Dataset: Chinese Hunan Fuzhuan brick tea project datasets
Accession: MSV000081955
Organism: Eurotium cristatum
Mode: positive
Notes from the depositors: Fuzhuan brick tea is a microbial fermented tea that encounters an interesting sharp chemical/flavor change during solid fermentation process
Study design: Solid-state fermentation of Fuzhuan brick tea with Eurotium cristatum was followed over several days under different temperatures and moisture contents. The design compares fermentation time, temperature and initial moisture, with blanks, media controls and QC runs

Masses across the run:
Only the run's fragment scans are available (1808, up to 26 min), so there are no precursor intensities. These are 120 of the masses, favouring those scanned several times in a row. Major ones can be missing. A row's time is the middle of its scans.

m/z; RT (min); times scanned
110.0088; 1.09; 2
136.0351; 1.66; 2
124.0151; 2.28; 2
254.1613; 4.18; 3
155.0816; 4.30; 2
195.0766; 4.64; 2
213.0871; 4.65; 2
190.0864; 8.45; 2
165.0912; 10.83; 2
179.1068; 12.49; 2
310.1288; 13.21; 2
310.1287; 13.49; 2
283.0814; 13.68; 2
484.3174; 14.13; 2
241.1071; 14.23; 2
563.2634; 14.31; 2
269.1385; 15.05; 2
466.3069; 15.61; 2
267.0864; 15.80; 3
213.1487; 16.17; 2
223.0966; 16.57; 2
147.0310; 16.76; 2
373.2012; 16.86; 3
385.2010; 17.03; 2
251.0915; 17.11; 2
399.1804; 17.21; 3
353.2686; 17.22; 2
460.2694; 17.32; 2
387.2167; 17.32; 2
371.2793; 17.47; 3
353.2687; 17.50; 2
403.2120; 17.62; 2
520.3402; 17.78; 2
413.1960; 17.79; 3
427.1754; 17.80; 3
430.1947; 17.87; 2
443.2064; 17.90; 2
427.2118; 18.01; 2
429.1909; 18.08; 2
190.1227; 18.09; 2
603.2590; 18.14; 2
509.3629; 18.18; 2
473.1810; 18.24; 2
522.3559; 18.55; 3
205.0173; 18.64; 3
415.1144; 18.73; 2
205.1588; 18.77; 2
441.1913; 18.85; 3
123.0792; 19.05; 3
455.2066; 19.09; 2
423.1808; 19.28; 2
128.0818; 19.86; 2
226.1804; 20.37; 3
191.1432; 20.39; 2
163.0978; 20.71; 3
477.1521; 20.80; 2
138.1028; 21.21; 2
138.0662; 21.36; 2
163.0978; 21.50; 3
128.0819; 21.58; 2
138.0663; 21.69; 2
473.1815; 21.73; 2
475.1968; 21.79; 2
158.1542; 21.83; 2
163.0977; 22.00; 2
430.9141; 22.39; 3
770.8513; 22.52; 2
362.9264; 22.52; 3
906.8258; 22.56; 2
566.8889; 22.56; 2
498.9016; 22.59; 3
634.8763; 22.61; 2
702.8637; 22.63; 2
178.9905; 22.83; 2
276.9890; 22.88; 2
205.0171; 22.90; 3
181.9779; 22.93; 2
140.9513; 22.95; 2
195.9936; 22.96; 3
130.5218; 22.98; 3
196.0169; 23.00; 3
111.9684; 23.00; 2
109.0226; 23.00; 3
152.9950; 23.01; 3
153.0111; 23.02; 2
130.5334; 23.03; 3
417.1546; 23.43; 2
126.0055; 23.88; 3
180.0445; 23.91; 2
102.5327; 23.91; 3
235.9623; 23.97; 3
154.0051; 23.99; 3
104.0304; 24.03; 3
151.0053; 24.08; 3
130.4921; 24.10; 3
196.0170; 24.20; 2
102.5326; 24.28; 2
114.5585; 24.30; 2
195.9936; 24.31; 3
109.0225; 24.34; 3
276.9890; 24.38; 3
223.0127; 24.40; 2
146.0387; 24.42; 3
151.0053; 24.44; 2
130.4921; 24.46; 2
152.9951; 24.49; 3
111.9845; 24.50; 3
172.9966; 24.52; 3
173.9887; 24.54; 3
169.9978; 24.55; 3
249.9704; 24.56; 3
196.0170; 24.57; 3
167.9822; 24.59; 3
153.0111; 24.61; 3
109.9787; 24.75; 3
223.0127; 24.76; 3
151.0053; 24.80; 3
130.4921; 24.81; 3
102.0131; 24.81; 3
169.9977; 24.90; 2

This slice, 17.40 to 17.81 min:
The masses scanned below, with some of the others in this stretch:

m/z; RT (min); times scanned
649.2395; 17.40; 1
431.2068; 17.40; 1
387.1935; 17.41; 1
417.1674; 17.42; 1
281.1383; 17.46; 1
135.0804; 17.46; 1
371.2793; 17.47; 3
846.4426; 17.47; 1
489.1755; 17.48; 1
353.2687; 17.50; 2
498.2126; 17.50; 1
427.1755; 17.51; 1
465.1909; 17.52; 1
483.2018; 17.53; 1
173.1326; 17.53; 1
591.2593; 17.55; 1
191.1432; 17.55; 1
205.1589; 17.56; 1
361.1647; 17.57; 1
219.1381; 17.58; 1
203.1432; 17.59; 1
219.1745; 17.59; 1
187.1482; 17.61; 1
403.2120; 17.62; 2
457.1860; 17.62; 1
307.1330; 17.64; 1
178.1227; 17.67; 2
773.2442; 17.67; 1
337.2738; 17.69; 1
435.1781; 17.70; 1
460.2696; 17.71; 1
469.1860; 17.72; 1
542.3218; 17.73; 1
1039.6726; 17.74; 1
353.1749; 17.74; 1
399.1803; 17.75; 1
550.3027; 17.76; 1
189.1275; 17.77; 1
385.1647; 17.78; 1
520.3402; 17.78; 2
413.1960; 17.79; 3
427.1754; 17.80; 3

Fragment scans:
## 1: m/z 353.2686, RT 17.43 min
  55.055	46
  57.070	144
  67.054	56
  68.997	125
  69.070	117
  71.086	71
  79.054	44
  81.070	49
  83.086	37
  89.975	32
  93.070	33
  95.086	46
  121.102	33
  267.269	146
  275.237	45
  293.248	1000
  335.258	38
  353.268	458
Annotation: Ion formula C21H37O4+; adduct and structure open. (p = 0.99).
Peaks: 55.055 C4H7+; 57.070 C4H9+; 67.054 C5H7+; 68.997 C3HO2+; 69.070 C5H9+; 71.086 C5H11+; 79.054 C6H7+; 81.070 C6H9+; 95.086 C7H11+; 267.269 C18H35O+ (loss of C3H2O3); 275.237 C19H31O+ (loss of C2H6O3); 293.248 C19H33O2+ (loss of C2H4O2); 353.268 C21H37O4+ (precursor)

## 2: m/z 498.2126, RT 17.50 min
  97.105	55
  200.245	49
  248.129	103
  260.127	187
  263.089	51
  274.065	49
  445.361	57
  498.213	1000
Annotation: Best ion formula, uncertain: C27H32NO8+.

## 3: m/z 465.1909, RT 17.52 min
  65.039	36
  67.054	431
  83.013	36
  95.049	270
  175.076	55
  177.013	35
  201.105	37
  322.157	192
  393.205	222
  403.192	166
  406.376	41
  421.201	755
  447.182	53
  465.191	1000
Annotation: Ion formula C27H29O7+; adduct and structure open. Another ion of the same compound would help confirm this. (p = 0.92).
Peaks: 65.039 C5H5+; 67.054 C5H7+; 83.013 C4H3O2+; 95.049 C6H7O+; 175.076 C11H11O2+; 322.157 C21H22O3+•; 403.192 C26H27O4+ (loss of CH2O3); 421.201 C26H29O5+ (loss of CO2); 447.182 C27H27O6+ (loss of H2O); 465.191 C27H29O7+ (precursor)

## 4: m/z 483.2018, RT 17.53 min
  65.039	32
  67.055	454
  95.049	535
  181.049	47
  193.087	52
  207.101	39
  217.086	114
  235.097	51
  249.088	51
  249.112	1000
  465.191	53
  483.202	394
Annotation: Likely formula C27H30O8 ([M+H]+, ion C27H31O8+). (p = 0.87).
Candidates for C27H30O8 [M+H]+, with the chance of each: C=CC=CC(=O)C1C(C2(C)OC(=O)C(C)=C2O)C2C(=C(O)C=CC=CC)C(=O)C1(C)C(=O)C2(C)O 14%; Demethylbisorbibutenolide, CC=CC=CC(=O)C1C2C(=O)C(=C(O)C=CC=CC)C(C1C1(C)OC(=O)C(C)=C1O)C(C)(O)C2=O 8%; CC=CC=CC(=O)C1=C(O)C2(C)C(=O)C(C)(O)C1C(C1OC(=O)C(C)=C1O)C2C(=O)C=CC=CC (in silico) 6%; something else 72%
Peaks: 67.055 C5H7+; 95.049 C6H7O+; 181.049 C9H9O4+; 193.087 C11H13O3+; 217.086 C13H13O3+; 235.097 C13H15O4+; 249.112 C14H17O4+; 465.191 C27H29O7+ (loss of H2O); 483.202 C27H31O8+ (precursor)

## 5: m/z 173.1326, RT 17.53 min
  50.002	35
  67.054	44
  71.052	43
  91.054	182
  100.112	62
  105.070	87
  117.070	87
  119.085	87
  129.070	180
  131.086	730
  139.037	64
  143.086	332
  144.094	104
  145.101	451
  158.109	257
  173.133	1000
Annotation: Ion formula C13H17+; adduct and structure open. (p = 1.00).
Peaks: 67.054 C5H7+; 91.054 C7H7+ (loss of C6H10); 105.070 C8H9+ (loss of C5H8); 117.070 C9H9+ (loss of C4H8); 119.085 C9H11+ (loss of C4H6); 129.070 C10H9+ (loss of C3H8); 131.086 C10H11+ (loss of C3H6); 143.086 C11H11+ (loss of C2H6); 144.094 C11H12+•; 145.101 C11H13+ (loss of C2H4); 158.109 C12H14+•; 173.133 C13H17+ (precursor)

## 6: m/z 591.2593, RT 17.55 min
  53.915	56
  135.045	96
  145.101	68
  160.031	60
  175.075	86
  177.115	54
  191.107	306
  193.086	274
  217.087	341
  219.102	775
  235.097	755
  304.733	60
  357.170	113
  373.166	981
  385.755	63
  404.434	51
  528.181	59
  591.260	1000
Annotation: Candidate ion formulas, none certain: C34H39O9+ 0.87. Under C34H39O9+: peaks explained: 373.166 C21H25O6+, 357.170 C21H25O5+, 235.097 C13H15O4+, 219.102 C13H15O3+, 217.087 C13H13O3+, 193.086 C11H13O3+, 191.107 C12H15O2+, 175.075 C11H11O2+, 145.101 C11H13+, 135.045 C8H7O2+. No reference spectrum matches.

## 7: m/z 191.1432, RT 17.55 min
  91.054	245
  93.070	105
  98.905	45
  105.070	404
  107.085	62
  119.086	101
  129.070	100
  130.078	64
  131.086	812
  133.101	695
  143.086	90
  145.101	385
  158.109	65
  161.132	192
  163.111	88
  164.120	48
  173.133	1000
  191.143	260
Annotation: Ion formula C13H19O+; adduct and structure open. (p = 1.00).
Peaks: 91.054 C7H7+; 93.070 C7H9+ (loss of C6H10O); 105.070 C8H9+ (loss of C5H10O); 107.085 C8H11+ (loss of C5H8O); 119.086 C9H11+ (loss of C4H8O); 129.070 C10H9+; 131.086 C10H11+ (loss of C3H8O); 133.101 C10H13+ (loss of C3H6O); 143.086 C11H11+; 145.101 C11H13+ (loss of C2H6O); 161.132 C12H17+ (loss of CH2O); 163.111 C11H15O+ (loss of C2H4); 173.133 C13H17+ (loss of H2O); 191.143 C13H19O+ (precursor)

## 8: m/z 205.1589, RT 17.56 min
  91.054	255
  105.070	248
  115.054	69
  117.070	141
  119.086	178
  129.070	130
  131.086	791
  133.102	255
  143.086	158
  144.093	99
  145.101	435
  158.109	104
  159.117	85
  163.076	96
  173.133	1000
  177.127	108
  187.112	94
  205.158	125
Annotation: Ion formula C14H21O+; adduct and structure open. (p = 1.00).
Peaks: 91.054 C7H7+; 105.070 C8H9+; 117.070 C9H9+ (loss of C5H12O); 119.086 C9H11+ (loss of C5H10O); 131.086 C10H11+ (loss of C4H10O); 133.102 C10H13+ (loss of C4H8O); 143.086 C11H11+; 145.101 C11H13+ (loss of C3H8O); 158.109 C12H14+•; 159.117 C12H15+ (loss of C2H6O); 173.133 C13H17+ (loss of CH4O); 177.127 C12H17O+ (loss of C2H4); 205.158 C14H21O+ (precursor)

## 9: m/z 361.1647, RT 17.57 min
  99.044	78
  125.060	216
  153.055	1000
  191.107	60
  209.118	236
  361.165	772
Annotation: Likely formula C20H24O6 ([M+H]+, ion C20H25O6+). (p = 0.97). Class: Pyrans.
Peaks: 99.044 C5H7O2+; 125.060 C7H9O2+; 153.055 C8H9O3+; 191.107 C12H15O2+; 209.118 C12H17O3+; 361.165 C20H25O6+ (precursor)

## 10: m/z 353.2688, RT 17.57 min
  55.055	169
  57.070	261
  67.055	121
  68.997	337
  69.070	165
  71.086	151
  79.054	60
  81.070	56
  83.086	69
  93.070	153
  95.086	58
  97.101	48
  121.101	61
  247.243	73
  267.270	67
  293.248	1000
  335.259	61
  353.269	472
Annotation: Ion formula C21H37O4+; adduct and structure open. (p = 0.99).
Peaks: 55.055 C4H7+; 57.070 C4H9+; 67.055 C5H7+; 68.997 C3HO2+; 69.070 C5H9+; 71.086 C5H11+; 79.054 C6H7+; 81.070 C6H9+; 83.086 C6H11+; 93.070 C7H9+; 95.086 C7H11+; 97.101 C7H13+; 121.101 C9H13+; 247.243 C18H31+; 267.270 C18H35O+ (loss of C3H2O3); 293.248 C19H33O2+ (loss of C2H4O2); 335.259 C21H35O3+ (loss of H2O); 353.269 C21H37O4+ (precursor)

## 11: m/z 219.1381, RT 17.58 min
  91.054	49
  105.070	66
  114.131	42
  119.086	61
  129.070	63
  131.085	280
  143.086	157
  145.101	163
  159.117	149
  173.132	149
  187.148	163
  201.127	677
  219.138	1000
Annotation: Ion formula C14H19O2+; adduct and structure open. (p = 1.00).
Peaks: 91.054 C7H7+; 105.070 C8H9+; 119.086 C9H11+; 129.070 C10H9+ (loss of C4H10O2); 131.085 C10H11+ (loss of C4H8O2); 143.086 C11H11+ (loss of C3H8O2); 145.101 C11H13+ (loss of C3H6O2); 159.117 C12H15+ (loss of C2H4O2); 173.132 C13H17+ (loss of CH2O2); 201.127 C14H17O+ (loss of H2O); 219.138 C14H19O2+ (precursor)

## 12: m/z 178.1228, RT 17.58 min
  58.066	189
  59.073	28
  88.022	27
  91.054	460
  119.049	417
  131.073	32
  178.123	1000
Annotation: Ion formula C11H16NO+; adduct and structure open. (p = 1.00).
Candidates for C11H16NO [M]+, with the chance of each: (3-formylphenyl)methyl-trimethylazanium, C[N+](C)(C)Cc1cccc(C=O)c1 27%; (2-formylphenyl)methyl-trimethylazanium, C[N+](C)(C)Cc1ccccc1C=O 27%; trimethyl(phenacyl)azanium, C[N+](C)(C)CC(=O)c1ccccc1 16%; (4-formylphenyl)methyl-trimethylazanium, C[N+](C)(C)Cc1ccc(C=O)cc1 4%; something else 26%
Peaks: 58.066 C3H8N+; 91.054 C7H7+ (loss of C4H9NO); 119.049 C8H7O+ (loss of C3H9N); 178.123 C11H16NO+ (precursor)

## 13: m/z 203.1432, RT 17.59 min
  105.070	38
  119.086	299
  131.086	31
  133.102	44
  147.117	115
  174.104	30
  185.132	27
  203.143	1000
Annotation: Ion formula C14H19O+; adduct and structure open. (p = 1.00).
Peaks: 105.070 C8H9+ (loss of C6H10O); 119.086 C9H11+ (loss of C5H8O); 131.086 C10H11+ (loss of C4H8O); 133.102 C10H13+ (loss of C4H6O); 147.117 C11H15+ (loss of C3H4O); 185.132 C14H17+ (loss of H2O); 203.143 C14H19O+ (precursor)

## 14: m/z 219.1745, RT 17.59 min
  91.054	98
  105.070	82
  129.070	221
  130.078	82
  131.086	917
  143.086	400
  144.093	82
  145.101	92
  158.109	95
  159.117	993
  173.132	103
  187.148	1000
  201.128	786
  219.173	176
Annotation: Ion formula C15H23O+; adduct and structure open. (p = 1.00).
Peaks: 91.054 C7H7+; 105.070 C8H9+; 131.086 C10H11+ (loss of C5H12O); 145.101 C11H13+ (loss of C4H10O); 159.117 C12H15+ (loss of C3H8O); 173.132 C13H17+ (loss of C2H6O); 187.148 C14H19+ (loss of CH4O); 219.173 C15H23O+ (precursor)

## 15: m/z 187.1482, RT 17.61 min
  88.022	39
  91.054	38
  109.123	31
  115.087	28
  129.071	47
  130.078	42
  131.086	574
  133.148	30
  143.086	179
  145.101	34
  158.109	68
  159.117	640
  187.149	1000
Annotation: Ion formula C14H19+; adduct and structure open. (p = 0.99).
Peaks: 91.054 C7H7+ (loss of C7H12); 129.071 C10H9+ (loss of C4H10); 131.086 C10H11+ (loss of C4H8); 143.086 C11H11+ (loss of C3H8); 145.101 C11H13+ (loss of C3H6); 158.109 C12H14+•; 159.117 C12H15+ (loss of C2H4); 187.149 C14H19+ (precursor)

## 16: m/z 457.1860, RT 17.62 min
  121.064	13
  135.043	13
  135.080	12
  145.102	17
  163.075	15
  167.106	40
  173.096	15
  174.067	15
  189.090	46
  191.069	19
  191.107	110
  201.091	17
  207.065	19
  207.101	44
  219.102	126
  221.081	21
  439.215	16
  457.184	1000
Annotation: By mass alone: 145.102 C11H13+. No formula scored well. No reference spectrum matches.

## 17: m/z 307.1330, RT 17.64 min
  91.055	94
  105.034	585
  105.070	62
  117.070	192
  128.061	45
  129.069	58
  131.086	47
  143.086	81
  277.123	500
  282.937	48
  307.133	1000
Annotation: Ion formula C20H19O3+; adduct and structure open. (p = 0.99).
Peaks: 91.055 C7H7+; 105.034 C7H5O+; 105.070 C8H9+; 117.070 C9H9+; 129.069 C10H9+; 131.086 C10H11+; 143.086 C11H11+; 277.123 C19H17O2+ (loss of CH2O); 307.133 C20H19O3+ (precursor)

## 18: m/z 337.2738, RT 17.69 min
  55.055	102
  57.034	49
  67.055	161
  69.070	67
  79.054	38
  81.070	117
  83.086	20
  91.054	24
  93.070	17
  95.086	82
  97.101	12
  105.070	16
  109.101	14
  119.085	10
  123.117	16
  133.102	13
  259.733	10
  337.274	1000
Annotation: Ion formula C21H37O3+; adduct and structure open. (p = 1.00).
Peaks: 55.055 C4H7+; 57.034 C3H5O+; 67.055 C5H7+; 69.070 C5H9+; 79.054 C6H7+; 81.070 C6H9+; 83.086 C6H11+; 91.054 C7H7+; 93.070 C7H9+; 95.086 C7H11+; 97.101 C7H13+; 105.070 C8H9+; 109.101 C8H13+; 119.085 C9H11+; 123.117 C9H15+; 133.102 C10H13+; 337.274 C21H37O3+ (precursor)

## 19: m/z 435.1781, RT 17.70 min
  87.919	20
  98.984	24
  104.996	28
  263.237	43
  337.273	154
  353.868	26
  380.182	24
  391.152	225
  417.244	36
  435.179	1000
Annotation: Best ion formula, uncertain: C24H28NaO6+. Another ion of the same compound would help confirm this.

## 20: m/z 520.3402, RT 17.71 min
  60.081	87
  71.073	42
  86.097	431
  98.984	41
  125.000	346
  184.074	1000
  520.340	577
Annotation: Level 3: LPC 18:2 | C26H50NO7P | [M+H]+. The chain is known only by its carbons and double bonds.
Peaks: 60.081 C3H10N+; 86.097 C5H12N+; 98.984 H4O4P+; 125.000 C2H6O4P+; 184.074 C5H15NO4P+; 520.340 C26H51NO7P+ (precursor)

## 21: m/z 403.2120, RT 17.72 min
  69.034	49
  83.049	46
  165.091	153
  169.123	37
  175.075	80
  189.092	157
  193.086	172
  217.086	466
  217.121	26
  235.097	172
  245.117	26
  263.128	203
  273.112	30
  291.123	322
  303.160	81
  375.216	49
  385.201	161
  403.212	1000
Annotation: Ion formula C23H31O6+; adduct and structure open. (p = 1.00).
Peaks: 69.034 C4H5O+; 83.049 C5H7O+; 165.091 C10H13O2+; 169.123 C10H17O2+; 175.075 C11H11O2+; 189.092 C12H13O2+; 193.086 C11H13O3+; 217.086 C13H13O3+; 235.097 C13H15O4+; 245.117 C15H17O3+; 263.128 C15H19O4+; 273.112 C16H17O4+; 291.123 C16H19O5+; 303.160 C18H23O4+; 385.201 C23H29O5+ (loss of H2O); 403.212 C23H31O6+ (precursor)

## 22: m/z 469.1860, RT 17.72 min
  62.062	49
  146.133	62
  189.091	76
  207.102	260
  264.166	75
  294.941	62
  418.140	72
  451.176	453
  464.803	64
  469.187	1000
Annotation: Best ion formula, uncertain: C26H29O8+. (p = 0.83).
Peaks: 189.091 C12H13O2+; 207.102 C12H15O3+; 451.176 C26H27O7+ (loss of H2O); 469.187 C26H29O8+ (precursor)

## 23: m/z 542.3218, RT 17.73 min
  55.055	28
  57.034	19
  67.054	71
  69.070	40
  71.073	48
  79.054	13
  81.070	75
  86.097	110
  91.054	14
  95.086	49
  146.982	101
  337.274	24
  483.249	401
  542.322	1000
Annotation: Elutes with scan 20, and the two masses fit one molecule, C26H50NO7P, as [M+H]+ there and [M+Na]+ here. Likely the lipid LPC 18:2 (C26H50NO7P, [M+Na]+). (p = 0.83).
Peaks: 55.055 C4H7+; 57.034 C3H5O+; 67.054 C5H7+; 69.070 C5H9+; 81.070 C6H9+; 86.097 C5H12N+; 95.086 C7H11+; 146.982 C2H5NaO4P+; 337.274 C21H37O3+; 483.249 C23H41NaO7P+ (loss of C3H9N); 542.322 C26H50NNaO7P+ (precursor)

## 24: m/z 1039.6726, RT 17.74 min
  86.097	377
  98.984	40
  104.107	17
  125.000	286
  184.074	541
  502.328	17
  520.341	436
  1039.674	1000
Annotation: Elutes with scan 20, and the two masses fit one molecule, C26H50NO7P, as [M+H]+ there and [2M+H]+ here. That would make the ion C52H101N2O14P2+.
Peaks: 86.097 C5H12N+; 98.984 H4O4P+; 125.000 C2H6O4P+; 184.074 C5H15NO4P+; 1039.674 C52H101N2O14P2+ (precursor)

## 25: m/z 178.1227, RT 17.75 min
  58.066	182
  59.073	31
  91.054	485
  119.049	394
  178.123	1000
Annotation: Ion formula C11H16NO+; adduct and structure open. (p = 1.00).
Candidates for C11H16NO [M]+, with the chance of each: (3-formylphenyl)methyl-trimethylazanium, C[N+](C)(C)Cc1cccc(C=O)c1 27%; (2-formylphenyl)methyl-trimethylazanium, C[N+](C)(C)Cc1ccccc1C=O 27%; trimethyl(phenacyl)azanium, C[N+](C)(C)CC(=O)c1ccccc1 16%; (4-formylphenyl)methyl-trimethylazanium, C[N+](C)(C)Cc1ccc(C=O)cc1 4%; something else 26%
Peaks: 58.066 C3H8N+; 91.054 C7H7+ (loss of C4H9NO); 119.049 C8H7O+ (loss of C3H9N); 178.123 C11H16NO+ (precursor)

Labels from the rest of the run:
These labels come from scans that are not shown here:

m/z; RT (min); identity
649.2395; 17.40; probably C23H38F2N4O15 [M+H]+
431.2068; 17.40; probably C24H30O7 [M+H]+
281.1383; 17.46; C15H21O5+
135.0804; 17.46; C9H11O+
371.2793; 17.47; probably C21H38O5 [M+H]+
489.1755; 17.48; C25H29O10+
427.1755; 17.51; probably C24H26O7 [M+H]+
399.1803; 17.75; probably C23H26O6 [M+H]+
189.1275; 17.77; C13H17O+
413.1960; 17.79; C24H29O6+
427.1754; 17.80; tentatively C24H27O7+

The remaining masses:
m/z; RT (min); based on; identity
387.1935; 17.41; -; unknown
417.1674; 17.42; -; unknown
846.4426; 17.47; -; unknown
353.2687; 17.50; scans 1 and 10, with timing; probably [M+H-H2O]+ of the molecule that gives 371.2793 (C21H38O5)
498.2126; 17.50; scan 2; tentatively C27H32NO8+
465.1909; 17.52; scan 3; probably C27H29O7+
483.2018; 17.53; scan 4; probably C27H30O8 [M+H]+
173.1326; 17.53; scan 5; C13H17+
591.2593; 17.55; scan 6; unknown
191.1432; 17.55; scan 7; C13H19O+
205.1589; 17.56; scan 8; C14H21O+
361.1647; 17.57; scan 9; probably C20H24O6 [M+H]+
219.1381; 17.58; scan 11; C14H19O2+
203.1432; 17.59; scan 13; C14H19O+
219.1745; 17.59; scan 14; C15H23O+
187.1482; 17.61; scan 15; C14H19+
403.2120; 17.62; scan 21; C23H31O6+
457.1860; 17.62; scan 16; unknown
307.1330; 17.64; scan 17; C20H19O3+
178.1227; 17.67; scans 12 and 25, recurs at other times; C11H16NO+ (perhaps background, or a peak's tail)
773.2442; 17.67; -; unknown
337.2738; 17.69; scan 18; C21H37O3+
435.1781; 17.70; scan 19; tentatively C24H28NaO6+
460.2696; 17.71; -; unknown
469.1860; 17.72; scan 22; tentatively C26H29O8+
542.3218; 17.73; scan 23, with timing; probably [M+Na]+ of the molecule that gives 520.3402 (LPC 18:2)
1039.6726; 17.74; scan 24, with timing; probably [2M+H]+ of the molecule that gives 520.3402 (LPC 18:2)
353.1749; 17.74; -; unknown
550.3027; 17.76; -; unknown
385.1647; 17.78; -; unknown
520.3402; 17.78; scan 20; LPC 18:2, C26H50NO7P [M+H]+

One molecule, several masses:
- At 17.47 min, 2 masses probably come from one molecule, C21H38O5: 371.2793 [M+H]+ and 353.2687 [M+H-H2O]+.
- At 17.78 min, 3 masses probably come from one molecule, LPC 18:2 (C26H50NO7P): 520.3402 [M+H]+, 542.3218 [M+Na]+ and 1039.6726 [2M+H]+.